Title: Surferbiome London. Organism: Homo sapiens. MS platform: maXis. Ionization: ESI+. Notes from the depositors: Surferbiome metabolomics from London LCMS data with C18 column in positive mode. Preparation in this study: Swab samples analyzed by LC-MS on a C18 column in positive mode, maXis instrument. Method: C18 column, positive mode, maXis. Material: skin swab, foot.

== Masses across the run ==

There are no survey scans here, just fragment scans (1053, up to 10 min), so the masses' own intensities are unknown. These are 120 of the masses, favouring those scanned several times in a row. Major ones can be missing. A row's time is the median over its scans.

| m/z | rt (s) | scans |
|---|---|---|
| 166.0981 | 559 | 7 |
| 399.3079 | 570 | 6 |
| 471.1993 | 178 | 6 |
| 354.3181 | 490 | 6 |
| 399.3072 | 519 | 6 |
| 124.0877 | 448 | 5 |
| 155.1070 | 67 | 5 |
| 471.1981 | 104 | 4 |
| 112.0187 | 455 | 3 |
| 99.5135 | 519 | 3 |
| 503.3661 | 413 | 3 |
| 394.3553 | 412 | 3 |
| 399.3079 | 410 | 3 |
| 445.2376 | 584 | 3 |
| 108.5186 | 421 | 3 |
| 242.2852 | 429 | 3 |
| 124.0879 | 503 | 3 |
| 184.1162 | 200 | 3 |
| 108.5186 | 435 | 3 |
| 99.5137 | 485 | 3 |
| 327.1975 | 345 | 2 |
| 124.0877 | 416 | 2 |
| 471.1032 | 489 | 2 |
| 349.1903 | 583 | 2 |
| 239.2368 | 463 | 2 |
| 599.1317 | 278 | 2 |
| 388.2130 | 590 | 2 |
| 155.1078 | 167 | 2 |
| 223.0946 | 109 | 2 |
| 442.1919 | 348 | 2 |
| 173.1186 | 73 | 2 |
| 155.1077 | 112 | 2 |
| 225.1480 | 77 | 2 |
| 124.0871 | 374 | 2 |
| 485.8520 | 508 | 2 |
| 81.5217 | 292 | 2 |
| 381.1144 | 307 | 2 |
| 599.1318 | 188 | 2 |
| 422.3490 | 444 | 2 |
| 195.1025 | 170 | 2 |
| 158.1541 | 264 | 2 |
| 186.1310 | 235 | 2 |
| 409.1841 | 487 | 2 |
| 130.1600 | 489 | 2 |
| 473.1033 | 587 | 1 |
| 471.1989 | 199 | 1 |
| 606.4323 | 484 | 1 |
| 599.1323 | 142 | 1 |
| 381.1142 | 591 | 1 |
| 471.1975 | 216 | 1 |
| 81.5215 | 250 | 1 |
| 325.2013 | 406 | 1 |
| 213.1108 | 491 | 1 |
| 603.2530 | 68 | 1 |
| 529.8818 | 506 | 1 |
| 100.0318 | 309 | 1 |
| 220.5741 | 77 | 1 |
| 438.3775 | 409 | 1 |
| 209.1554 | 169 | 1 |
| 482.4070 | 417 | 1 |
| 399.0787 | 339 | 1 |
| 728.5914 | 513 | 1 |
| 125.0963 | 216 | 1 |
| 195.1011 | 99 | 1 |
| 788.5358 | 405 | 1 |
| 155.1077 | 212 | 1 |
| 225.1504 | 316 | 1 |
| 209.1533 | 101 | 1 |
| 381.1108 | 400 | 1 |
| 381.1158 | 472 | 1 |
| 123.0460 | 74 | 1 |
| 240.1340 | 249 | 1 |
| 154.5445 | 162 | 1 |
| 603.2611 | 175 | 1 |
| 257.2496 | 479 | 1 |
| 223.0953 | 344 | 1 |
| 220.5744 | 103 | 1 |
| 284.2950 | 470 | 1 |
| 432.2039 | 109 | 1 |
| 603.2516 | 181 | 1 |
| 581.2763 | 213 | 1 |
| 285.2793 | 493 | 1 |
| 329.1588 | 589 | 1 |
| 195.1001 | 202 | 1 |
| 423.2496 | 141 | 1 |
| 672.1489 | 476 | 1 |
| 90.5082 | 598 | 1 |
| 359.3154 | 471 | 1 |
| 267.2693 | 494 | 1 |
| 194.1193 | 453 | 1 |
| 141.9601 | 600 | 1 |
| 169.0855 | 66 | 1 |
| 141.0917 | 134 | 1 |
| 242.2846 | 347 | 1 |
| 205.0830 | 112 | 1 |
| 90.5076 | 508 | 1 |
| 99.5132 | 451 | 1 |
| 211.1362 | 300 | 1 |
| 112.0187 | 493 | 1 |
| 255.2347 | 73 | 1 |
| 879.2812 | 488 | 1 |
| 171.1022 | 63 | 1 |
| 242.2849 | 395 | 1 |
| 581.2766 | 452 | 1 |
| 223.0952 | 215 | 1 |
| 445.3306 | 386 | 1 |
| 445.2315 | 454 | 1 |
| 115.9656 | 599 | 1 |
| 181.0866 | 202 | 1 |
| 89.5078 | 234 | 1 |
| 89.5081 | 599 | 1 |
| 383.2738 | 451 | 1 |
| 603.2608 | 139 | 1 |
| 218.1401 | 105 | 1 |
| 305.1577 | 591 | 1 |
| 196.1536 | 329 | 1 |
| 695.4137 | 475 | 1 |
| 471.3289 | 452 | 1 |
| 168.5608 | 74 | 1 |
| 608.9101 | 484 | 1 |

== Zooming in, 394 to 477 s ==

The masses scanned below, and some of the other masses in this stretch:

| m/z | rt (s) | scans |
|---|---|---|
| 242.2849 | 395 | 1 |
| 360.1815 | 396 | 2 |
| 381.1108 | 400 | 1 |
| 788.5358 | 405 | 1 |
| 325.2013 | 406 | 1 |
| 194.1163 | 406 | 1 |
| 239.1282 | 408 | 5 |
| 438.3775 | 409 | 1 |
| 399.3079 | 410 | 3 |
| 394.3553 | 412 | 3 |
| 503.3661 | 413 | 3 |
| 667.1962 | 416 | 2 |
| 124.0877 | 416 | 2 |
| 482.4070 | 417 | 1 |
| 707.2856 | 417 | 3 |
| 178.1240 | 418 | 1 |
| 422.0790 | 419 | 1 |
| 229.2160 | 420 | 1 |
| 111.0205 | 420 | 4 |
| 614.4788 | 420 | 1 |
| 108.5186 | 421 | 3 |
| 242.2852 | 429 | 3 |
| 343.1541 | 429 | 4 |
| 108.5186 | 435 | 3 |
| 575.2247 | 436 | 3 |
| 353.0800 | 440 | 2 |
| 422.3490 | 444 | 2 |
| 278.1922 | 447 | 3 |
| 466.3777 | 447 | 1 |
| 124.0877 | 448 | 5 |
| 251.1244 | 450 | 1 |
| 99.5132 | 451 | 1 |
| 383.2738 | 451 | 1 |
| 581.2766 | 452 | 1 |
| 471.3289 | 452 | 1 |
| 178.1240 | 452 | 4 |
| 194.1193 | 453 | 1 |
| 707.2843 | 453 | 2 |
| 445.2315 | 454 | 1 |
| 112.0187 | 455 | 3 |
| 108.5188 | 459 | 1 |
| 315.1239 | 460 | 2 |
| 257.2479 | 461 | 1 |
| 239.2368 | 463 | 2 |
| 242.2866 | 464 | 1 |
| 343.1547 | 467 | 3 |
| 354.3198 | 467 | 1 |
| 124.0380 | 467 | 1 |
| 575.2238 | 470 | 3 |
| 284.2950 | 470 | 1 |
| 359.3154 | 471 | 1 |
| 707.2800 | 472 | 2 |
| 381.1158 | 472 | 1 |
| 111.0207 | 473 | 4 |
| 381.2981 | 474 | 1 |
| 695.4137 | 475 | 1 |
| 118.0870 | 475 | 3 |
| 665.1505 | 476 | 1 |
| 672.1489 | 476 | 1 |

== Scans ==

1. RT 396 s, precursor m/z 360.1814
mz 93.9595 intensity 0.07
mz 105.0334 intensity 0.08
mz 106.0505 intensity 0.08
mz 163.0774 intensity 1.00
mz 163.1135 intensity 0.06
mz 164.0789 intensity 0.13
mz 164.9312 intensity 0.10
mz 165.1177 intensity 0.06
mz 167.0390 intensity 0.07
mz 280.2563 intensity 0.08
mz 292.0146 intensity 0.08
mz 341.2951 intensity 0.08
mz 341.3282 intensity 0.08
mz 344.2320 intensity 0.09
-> Tentative composition C20H26NO5+. Much of the strong signal is not assigned to this ion.

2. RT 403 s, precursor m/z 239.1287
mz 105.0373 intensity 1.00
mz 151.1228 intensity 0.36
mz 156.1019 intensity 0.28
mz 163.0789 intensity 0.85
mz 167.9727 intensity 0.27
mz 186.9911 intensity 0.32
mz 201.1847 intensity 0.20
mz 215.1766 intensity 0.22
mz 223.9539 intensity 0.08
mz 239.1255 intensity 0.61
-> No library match. Formula: undetermined.

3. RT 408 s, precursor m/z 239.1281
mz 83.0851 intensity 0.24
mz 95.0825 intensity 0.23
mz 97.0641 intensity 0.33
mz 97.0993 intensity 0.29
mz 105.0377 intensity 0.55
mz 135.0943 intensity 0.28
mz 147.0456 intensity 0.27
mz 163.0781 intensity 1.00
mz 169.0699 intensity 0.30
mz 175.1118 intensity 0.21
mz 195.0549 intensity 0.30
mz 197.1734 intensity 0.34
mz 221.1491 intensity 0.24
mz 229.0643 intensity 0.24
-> Tentative composition C13H19O4+. This spectrum alone may not be enough to confirm it. Much of the strong signal is not assigned to this ion.

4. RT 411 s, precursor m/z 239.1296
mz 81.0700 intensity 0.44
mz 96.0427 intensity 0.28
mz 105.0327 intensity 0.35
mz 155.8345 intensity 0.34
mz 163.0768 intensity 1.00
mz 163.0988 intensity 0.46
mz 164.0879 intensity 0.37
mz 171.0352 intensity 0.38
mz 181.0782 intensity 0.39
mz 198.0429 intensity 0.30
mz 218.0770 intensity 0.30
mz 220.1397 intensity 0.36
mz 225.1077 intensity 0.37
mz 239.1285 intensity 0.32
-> Tentative composition C13H19O4+. This spectrum alone may not be enough to confirm it.

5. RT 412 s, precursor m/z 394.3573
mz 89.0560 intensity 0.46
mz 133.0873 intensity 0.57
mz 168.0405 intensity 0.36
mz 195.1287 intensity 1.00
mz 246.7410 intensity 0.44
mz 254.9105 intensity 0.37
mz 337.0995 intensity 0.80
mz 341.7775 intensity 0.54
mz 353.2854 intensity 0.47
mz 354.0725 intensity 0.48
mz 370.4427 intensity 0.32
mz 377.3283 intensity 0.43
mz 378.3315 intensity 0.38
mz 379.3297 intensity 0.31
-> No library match. Formula: undetermined. Neutral losses: NH3 to 377.3283.

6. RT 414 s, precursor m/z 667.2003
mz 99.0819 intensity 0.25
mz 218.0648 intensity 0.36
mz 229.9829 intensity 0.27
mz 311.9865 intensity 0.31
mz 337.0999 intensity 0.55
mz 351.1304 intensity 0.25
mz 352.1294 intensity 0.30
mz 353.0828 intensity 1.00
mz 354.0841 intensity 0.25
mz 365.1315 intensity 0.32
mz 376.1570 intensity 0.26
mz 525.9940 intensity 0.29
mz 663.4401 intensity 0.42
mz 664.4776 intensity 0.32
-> Tentative composition C32H36NaO14+.

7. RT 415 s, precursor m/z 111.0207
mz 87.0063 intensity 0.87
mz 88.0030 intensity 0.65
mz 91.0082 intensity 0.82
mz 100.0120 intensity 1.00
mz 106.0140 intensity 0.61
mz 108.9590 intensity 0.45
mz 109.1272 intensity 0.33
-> Tentative composition C2H8O3P+. Much of the strong signal is not assigned to this ion.

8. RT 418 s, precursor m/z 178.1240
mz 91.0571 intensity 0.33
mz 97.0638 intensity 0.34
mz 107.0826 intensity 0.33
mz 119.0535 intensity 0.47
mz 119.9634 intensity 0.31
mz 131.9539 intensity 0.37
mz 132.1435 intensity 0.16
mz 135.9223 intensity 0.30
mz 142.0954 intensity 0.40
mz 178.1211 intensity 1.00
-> Tentative composition C11H16NO+. This spectrum alone may not be enough to confirm it. Much of the strong signal is not assigned to this ion.

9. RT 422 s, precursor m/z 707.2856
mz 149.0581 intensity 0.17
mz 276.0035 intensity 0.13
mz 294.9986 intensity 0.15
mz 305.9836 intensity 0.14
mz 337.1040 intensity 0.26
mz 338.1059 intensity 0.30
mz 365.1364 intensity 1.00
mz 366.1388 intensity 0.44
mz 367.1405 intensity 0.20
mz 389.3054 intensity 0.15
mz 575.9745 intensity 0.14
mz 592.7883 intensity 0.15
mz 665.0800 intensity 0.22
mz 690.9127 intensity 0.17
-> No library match. Formula: undetermined.

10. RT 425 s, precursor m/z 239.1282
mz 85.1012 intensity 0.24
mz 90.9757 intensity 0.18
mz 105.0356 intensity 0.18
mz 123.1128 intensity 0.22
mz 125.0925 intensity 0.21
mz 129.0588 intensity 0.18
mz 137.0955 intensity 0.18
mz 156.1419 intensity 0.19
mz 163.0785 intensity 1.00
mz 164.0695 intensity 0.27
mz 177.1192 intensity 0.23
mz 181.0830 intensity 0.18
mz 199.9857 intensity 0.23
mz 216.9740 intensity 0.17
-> Ion formula C13H19O4+; adduct and structure open. A better scan would help confirm this. Much of the strong signal is not assigned to this ion.

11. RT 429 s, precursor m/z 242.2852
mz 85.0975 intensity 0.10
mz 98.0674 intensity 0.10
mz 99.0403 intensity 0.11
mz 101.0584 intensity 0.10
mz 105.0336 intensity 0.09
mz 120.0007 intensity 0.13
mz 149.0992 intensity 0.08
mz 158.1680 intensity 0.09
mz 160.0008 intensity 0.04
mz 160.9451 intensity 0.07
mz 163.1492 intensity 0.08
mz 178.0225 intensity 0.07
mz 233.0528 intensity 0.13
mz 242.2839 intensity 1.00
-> Tentative composition C16H36N+. A better scan would help confirm this.

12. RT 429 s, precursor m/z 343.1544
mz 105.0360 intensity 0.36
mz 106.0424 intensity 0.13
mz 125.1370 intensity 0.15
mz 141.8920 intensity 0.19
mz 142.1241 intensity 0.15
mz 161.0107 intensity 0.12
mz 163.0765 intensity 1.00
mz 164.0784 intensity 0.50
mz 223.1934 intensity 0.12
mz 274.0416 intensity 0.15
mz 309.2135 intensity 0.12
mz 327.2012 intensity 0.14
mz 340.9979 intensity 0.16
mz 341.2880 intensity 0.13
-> Ion formula C20H23O5+; adduct and structure open. Much of the strong signal is not assigned to this ion.

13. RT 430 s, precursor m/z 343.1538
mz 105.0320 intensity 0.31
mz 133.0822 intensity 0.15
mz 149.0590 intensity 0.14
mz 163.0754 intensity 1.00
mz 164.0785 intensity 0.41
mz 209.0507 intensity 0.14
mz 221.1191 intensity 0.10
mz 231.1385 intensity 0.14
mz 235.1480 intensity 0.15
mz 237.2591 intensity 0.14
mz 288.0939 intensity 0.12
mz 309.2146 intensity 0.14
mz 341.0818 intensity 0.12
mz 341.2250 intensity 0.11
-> [M+H]+ of C20H22O5; probably Di(propylene glycol) dibenzoate, CC(COCC(C)OC(=O)c1ccccc1)OC(=O)c1ccccc1 or a near isomer.

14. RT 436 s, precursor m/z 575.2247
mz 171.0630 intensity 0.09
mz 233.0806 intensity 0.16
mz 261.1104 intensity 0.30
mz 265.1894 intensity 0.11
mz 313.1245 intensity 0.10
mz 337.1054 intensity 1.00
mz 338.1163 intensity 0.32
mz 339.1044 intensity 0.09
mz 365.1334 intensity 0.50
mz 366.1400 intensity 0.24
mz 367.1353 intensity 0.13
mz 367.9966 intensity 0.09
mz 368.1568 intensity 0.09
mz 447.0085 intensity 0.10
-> Likely formula C31H36O9 ([M+Na]+, ion C31H36NaO9+). A better scan would help confirm this. Estimated probability 0.72.
Peak formulas, by exact mass: 366.1400 = C20H23NaO5+•; 365.1334 = C20H22NaO5+; 313.1245 = C13H22NaO7+; 261.1104 = C15H17O4+; 233.0806 = C13H13O4+; 171.0630 = C6H12NaO4+

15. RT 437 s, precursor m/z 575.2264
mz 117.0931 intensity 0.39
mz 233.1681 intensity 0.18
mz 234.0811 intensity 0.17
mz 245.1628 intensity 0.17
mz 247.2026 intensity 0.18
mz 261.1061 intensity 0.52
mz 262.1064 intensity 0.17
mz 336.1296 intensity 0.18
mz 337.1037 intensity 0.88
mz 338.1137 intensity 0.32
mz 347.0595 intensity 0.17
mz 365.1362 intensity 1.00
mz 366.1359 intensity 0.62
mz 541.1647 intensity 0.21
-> Tentative composition C31H36NaO9+. A better scan would help confirm this. Much of the strong signal is not assigned to this ion.

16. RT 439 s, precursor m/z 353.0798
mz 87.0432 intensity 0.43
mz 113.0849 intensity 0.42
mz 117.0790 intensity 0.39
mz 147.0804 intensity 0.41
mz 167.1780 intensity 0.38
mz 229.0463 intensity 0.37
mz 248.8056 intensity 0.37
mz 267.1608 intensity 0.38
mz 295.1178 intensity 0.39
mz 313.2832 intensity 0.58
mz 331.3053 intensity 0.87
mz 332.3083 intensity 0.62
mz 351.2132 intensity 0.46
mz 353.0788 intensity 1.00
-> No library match. Formula: undetermined. Low-mass fragments fit 87.0432 C4H7O2+.

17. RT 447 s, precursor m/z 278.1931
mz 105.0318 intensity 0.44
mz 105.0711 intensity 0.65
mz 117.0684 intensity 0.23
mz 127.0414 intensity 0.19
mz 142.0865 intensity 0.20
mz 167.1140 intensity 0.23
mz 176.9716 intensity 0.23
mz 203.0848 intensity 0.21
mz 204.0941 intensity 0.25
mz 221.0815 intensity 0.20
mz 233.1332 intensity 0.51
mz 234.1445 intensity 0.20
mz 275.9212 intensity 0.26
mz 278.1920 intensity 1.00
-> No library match. Formula: undetermined. Neutral losses: C2H7N to 233.1332.

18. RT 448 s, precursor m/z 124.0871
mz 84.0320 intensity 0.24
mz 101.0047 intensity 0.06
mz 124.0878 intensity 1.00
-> Tentative composition C6H10N3+. A better scan would help confirm this.

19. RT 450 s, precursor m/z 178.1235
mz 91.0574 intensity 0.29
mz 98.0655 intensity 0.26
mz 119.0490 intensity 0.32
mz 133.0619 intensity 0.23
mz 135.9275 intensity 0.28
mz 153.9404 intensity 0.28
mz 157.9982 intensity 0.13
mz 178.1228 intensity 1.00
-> Tentative composition C11H16NO+.

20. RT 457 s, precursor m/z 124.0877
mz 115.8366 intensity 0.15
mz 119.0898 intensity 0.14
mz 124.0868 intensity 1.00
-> Tentative composition C6H10N3+. A better scan would help confirm this.

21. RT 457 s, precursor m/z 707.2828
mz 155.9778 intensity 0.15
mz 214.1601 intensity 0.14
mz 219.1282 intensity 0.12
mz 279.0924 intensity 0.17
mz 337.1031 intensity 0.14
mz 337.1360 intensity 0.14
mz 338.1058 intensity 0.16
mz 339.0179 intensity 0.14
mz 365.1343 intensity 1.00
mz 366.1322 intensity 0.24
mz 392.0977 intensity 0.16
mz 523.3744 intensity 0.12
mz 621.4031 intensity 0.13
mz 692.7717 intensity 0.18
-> Tentative composition C40H44NaO10+. Another ion of the same compound would help confirm this.

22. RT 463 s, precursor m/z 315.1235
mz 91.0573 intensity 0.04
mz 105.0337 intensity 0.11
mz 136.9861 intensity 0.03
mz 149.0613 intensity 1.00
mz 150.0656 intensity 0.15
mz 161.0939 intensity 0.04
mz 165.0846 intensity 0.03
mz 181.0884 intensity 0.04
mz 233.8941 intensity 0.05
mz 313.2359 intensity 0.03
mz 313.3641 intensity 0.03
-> Tentative composition C18H19O5+. A better scan would help confirm this. Much of the strong signal is not assigned to this ion.

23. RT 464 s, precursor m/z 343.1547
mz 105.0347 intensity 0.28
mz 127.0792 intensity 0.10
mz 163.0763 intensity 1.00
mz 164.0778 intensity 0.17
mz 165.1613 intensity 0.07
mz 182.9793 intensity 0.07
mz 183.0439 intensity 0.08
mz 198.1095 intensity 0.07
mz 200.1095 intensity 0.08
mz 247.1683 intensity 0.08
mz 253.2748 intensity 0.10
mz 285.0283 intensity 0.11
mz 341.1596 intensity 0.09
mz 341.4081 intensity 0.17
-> Ion formula C20H23O5+; adduct and structure open.

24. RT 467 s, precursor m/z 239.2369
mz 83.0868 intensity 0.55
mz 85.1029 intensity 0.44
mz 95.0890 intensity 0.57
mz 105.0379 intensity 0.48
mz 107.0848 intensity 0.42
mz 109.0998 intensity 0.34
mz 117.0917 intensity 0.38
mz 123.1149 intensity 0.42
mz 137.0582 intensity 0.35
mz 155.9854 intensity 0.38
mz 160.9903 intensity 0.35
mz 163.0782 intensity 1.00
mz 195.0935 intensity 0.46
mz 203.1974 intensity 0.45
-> Ion formula C16H31O+; adduct and structure open. A better scan would help confirm this. Much of the strong signal is not assigned to this ion.

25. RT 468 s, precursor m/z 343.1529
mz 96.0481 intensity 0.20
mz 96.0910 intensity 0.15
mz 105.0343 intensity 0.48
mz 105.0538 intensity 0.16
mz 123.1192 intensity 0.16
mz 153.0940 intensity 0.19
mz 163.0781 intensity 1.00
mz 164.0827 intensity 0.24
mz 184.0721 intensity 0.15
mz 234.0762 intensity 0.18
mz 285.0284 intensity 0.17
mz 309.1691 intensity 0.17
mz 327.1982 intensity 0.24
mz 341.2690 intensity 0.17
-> Tentative composition C20H23O5+. Much of the strong signal is not assigned to this ion.

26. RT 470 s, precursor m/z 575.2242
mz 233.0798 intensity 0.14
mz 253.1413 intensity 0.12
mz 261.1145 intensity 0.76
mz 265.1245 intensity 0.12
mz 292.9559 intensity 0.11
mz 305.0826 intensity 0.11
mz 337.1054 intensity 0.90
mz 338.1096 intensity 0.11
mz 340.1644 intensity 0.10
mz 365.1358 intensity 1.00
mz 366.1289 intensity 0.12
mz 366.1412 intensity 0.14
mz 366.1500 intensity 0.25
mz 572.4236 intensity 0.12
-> Likely formula C31H36O9 ([M+Na]+, ion C31H36NaO9+). A better scan would help confirm this. Estimated probability 0.72.
Peak formulas, by exact mass: 337.1054 = C20H17O5+; 305.0826 = C10H18NaO9+; 233.0798 = C13H13O4+

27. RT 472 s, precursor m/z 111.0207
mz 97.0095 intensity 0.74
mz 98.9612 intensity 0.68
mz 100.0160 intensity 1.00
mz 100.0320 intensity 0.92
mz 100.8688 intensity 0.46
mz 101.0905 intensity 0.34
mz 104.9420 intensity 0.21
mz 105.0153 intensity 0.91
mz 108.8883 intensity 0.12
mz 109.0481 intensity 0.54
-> Tentative composition C2H8O3P+. Much of the strong signal is not assigned to this ion.

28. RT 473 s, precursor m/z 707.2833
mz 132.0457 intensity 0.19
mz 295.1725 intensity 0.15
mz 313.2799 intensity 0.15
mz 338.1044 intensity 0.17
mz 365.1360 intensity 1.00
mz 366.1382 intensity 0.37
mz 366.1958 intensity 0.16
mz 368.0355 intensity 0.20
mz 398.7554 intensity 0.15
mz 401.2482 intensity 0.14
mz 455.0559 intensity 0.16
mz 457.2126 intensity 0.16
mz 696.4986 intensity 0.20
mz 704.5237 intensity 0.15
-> Tentative composition C40H44NaO10+. Estimated probability 0.54.
Peak formulas, by exact mass: 295.1725 = C13H27O7+

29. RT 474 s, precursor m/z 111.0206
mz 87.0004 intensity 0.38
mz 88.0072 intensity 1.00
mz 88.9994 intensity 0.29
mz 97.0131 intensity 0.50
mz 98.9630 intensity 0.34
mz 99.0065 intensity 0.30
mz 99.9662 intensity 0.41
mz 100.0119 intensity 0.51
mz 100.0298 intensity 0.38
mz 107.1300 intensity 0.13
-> Tentative composition C2H8O3P+. Much of the strong signal is not assigned to this ion.

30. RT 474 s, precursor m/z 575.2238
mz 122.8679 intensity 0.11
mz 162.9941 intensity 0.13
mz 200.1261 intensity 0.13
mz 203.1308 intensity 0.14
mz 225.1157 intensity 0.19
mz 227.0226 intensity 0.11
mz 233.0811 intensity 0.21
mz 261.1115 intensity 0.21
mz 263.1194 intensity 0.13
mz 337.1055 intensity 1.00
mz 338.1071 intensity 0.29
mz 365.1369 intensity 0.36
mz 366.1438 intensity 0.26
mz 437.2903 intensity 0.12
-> Likely formula C31H36O9 ([M+Na]+, ion C31H36NaO9+). A better scan would help confirm this. Estimated probability 0.74.
Peak formulas, by exact mass: 365.1369 = C22H21O5+; 337.1055 = C20H17O5+; 261.1115 = C15H17O4+; 233.0811 = C13H13O4+

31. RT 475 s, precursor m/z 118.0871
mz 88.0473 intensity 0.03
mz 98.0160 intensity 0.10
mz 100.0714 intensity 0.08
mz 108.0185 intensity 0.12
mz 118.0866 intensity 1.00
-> Tentative composition C5H12NO2+. A better scan would help confirm this.

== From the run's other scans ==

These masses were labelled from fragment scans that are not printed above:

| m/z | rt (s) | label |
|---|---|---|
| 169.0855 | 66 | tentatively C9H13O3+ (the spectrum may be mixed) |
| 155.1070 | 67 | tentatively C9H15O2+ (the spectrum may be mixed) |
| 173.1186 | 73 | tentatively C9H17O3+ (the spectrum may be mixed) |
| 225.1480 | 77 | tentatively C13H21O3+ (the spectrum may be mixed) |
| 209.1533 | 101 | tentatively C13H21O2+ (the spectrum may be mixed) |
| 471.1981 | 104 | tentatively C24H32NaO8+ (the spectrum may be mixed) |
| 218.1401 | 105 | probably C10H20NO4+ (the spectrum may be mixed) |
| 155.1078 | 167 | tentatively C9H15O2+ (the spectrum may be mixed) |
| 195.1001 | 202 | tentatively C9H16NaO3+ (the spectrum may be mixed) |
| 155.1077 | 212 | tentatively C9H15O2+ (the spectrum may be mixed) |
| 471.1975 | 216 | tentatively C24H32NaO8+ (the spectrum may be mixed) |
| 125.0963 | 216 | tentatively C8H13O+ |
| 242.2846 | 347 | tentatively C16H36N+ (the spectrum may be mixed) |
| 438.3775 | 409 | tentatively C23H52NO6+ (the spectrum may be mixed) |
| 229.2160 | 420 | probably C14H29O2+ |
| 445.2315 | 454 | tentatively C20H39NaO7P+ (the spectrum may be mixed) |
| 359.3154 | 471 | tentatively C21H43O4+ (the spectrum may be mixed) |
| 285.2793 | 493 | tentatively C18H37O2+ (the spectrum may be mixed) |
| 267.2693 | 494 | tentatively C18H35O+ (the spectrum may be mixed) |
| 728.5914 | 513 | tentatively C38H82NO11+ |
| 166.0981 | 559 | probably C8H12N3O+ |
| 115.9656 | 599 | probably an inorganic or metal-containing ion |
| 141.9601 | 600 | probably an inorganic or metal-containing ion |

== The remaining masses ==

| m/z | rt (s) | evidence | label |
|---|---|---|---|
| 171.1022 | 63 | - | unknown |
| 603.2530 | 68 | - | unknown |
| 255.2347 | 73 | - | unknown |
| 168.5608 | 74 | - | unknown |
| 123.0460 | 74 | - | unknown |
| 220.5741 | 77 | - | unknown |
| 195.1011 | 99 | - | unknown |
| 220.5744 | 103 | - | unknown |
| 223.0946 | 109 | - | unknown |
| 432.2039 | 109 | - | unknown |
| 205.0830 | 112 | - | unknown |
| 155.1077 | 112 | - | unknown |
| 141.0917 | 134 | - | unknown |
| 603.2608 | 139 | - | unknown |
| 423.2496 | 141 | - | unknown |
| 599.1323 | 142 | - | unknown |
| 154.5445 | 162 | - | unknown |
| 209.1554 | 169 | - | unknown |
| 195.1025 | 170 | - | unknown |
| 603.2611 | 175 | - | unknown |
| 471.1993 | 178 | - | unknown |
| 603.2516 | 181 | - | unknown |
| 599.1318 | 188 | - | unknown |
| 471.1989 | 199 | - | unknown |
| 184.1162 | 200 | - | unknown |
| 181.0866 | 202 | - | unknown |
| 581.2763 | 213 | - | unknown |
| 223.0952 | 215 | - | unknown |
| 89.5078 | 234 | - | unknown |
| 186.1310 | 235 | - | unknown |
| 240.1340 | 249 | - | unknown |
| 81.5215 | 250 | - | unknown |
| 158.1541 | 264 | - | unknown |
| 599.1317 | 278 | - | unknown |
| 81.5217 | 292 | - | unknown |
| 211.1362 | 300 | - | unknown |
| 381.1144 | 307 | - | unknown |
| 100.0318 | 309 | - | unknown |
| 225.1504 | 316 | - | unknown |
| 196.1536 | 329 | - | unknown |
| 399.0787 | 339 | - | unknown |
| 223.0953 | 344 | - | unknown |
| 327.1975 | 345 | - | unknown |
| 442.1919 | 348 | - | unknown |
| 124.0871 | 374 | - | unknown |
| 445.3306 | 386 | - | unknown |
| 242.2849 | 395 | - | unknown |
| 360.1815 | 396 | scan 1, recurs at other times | tentatively C20H26NO5+ (the spectrum may be mixed) (perhaps background, or a peak's tail) |
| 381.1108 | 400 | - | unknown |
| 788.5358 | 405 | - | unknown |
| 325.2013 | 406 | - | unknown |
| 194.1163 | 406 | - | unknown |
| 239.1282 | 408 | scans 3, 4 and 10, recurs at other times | tentatively C13H19O4+ (the spectrum may be mixed) (perhaps background, or a peak's tail) |
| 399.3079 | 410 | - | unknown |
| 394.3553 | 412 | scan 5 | unknown |
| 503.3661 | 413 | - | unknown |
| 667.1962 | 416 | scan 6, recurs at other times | tentatively C32H36NaO14+ (perhaps background, or a peak's tail) |
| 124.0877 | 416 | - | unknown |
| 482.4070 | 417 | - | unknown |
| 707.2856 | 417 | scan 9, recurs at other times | unknown (perhaps background, or a peak's tail) |
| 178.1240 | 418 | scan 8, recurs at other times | tentatively C11H16NO+ (the spectrum may be mixed) (perhaps background, or a peak's tail) |
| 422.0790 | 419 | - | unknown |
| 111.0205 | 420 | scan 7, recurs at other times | tentatively C2H8O3P+ (the spectrum may be mixed) (perhaps background, or a peak's tail) |
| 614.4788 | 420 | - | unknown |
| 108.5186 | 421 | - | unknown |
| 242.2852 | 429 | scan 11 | tentatively C16H36N+ |
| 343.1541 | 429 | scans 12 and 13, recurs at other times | likely Di(propylene glycol) dibenzoate or an isomer, C20H22O5 [M+H]+, usually a lab contaminant (perhaps background, or a peak's tail) |
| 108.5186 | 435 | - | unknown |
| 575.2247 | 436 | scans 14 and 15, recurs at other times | probably C31H36O9 [M+Na]+ (perhaps background, or a peak's tail) |
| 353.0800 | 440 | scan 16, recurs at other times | unknown (perhaps background, or a peak's tail) |
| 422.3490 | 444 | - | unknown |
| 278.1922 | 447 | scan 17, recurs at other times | unknown (perhaps background, or a peak's tail) |
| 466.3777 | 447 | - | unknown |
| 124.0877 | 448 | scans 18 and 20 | tentatively C6H10N3+ |
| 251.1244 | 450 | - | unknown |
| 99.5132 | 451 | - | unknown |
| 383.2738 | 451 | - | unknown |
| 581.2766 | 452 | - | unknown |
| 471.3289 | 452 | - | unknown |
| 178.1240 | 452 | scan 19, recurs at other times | tentatively C11H16NO+ (perhaps background, or a peak's tail) |
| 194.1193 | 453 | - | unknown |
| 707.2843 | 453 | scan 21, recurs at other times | tentatively C40H44NaO10+ (perhaps background, or a peak's tail) |
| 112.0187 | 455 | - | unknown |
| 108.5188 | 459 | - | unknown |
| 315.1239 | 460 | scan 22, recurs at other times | tentatively C18H19O5+ (the spectrum may be mixed) (perhaps background, or a peak's tail) |
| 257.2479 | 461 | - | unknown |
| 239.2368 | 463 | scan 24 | probably C16H31O+ (the spectrum may be mixed) |
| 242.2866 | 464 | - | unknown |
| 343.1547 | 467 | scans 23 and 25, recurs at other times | probably C20H23O5+ (perhaps background, or a peak's tail) |
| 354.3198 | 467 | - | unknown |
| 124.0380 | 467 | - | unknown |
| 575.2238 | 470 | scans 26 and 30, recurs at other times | probably C31H36O9 [M+Na]+ (perhaps background, or a peak's tail) |
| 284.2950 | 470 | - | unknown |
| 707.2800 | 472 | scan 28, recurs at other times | tentatively C40H44NaO10+ (perhaps background, or a peak's tail) |
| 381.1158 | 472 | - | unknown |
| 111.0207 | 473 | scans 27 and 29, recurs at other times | tentatively C2H8O3P+ (the spectrum may be mixed) (perhaps background, or a peak's tail) |
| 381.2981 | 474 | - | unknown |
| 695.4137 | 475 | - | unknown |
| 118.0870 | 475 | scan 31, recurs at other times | tentatively C5H12NO2+ (perhaps background, or a peak's tail) |
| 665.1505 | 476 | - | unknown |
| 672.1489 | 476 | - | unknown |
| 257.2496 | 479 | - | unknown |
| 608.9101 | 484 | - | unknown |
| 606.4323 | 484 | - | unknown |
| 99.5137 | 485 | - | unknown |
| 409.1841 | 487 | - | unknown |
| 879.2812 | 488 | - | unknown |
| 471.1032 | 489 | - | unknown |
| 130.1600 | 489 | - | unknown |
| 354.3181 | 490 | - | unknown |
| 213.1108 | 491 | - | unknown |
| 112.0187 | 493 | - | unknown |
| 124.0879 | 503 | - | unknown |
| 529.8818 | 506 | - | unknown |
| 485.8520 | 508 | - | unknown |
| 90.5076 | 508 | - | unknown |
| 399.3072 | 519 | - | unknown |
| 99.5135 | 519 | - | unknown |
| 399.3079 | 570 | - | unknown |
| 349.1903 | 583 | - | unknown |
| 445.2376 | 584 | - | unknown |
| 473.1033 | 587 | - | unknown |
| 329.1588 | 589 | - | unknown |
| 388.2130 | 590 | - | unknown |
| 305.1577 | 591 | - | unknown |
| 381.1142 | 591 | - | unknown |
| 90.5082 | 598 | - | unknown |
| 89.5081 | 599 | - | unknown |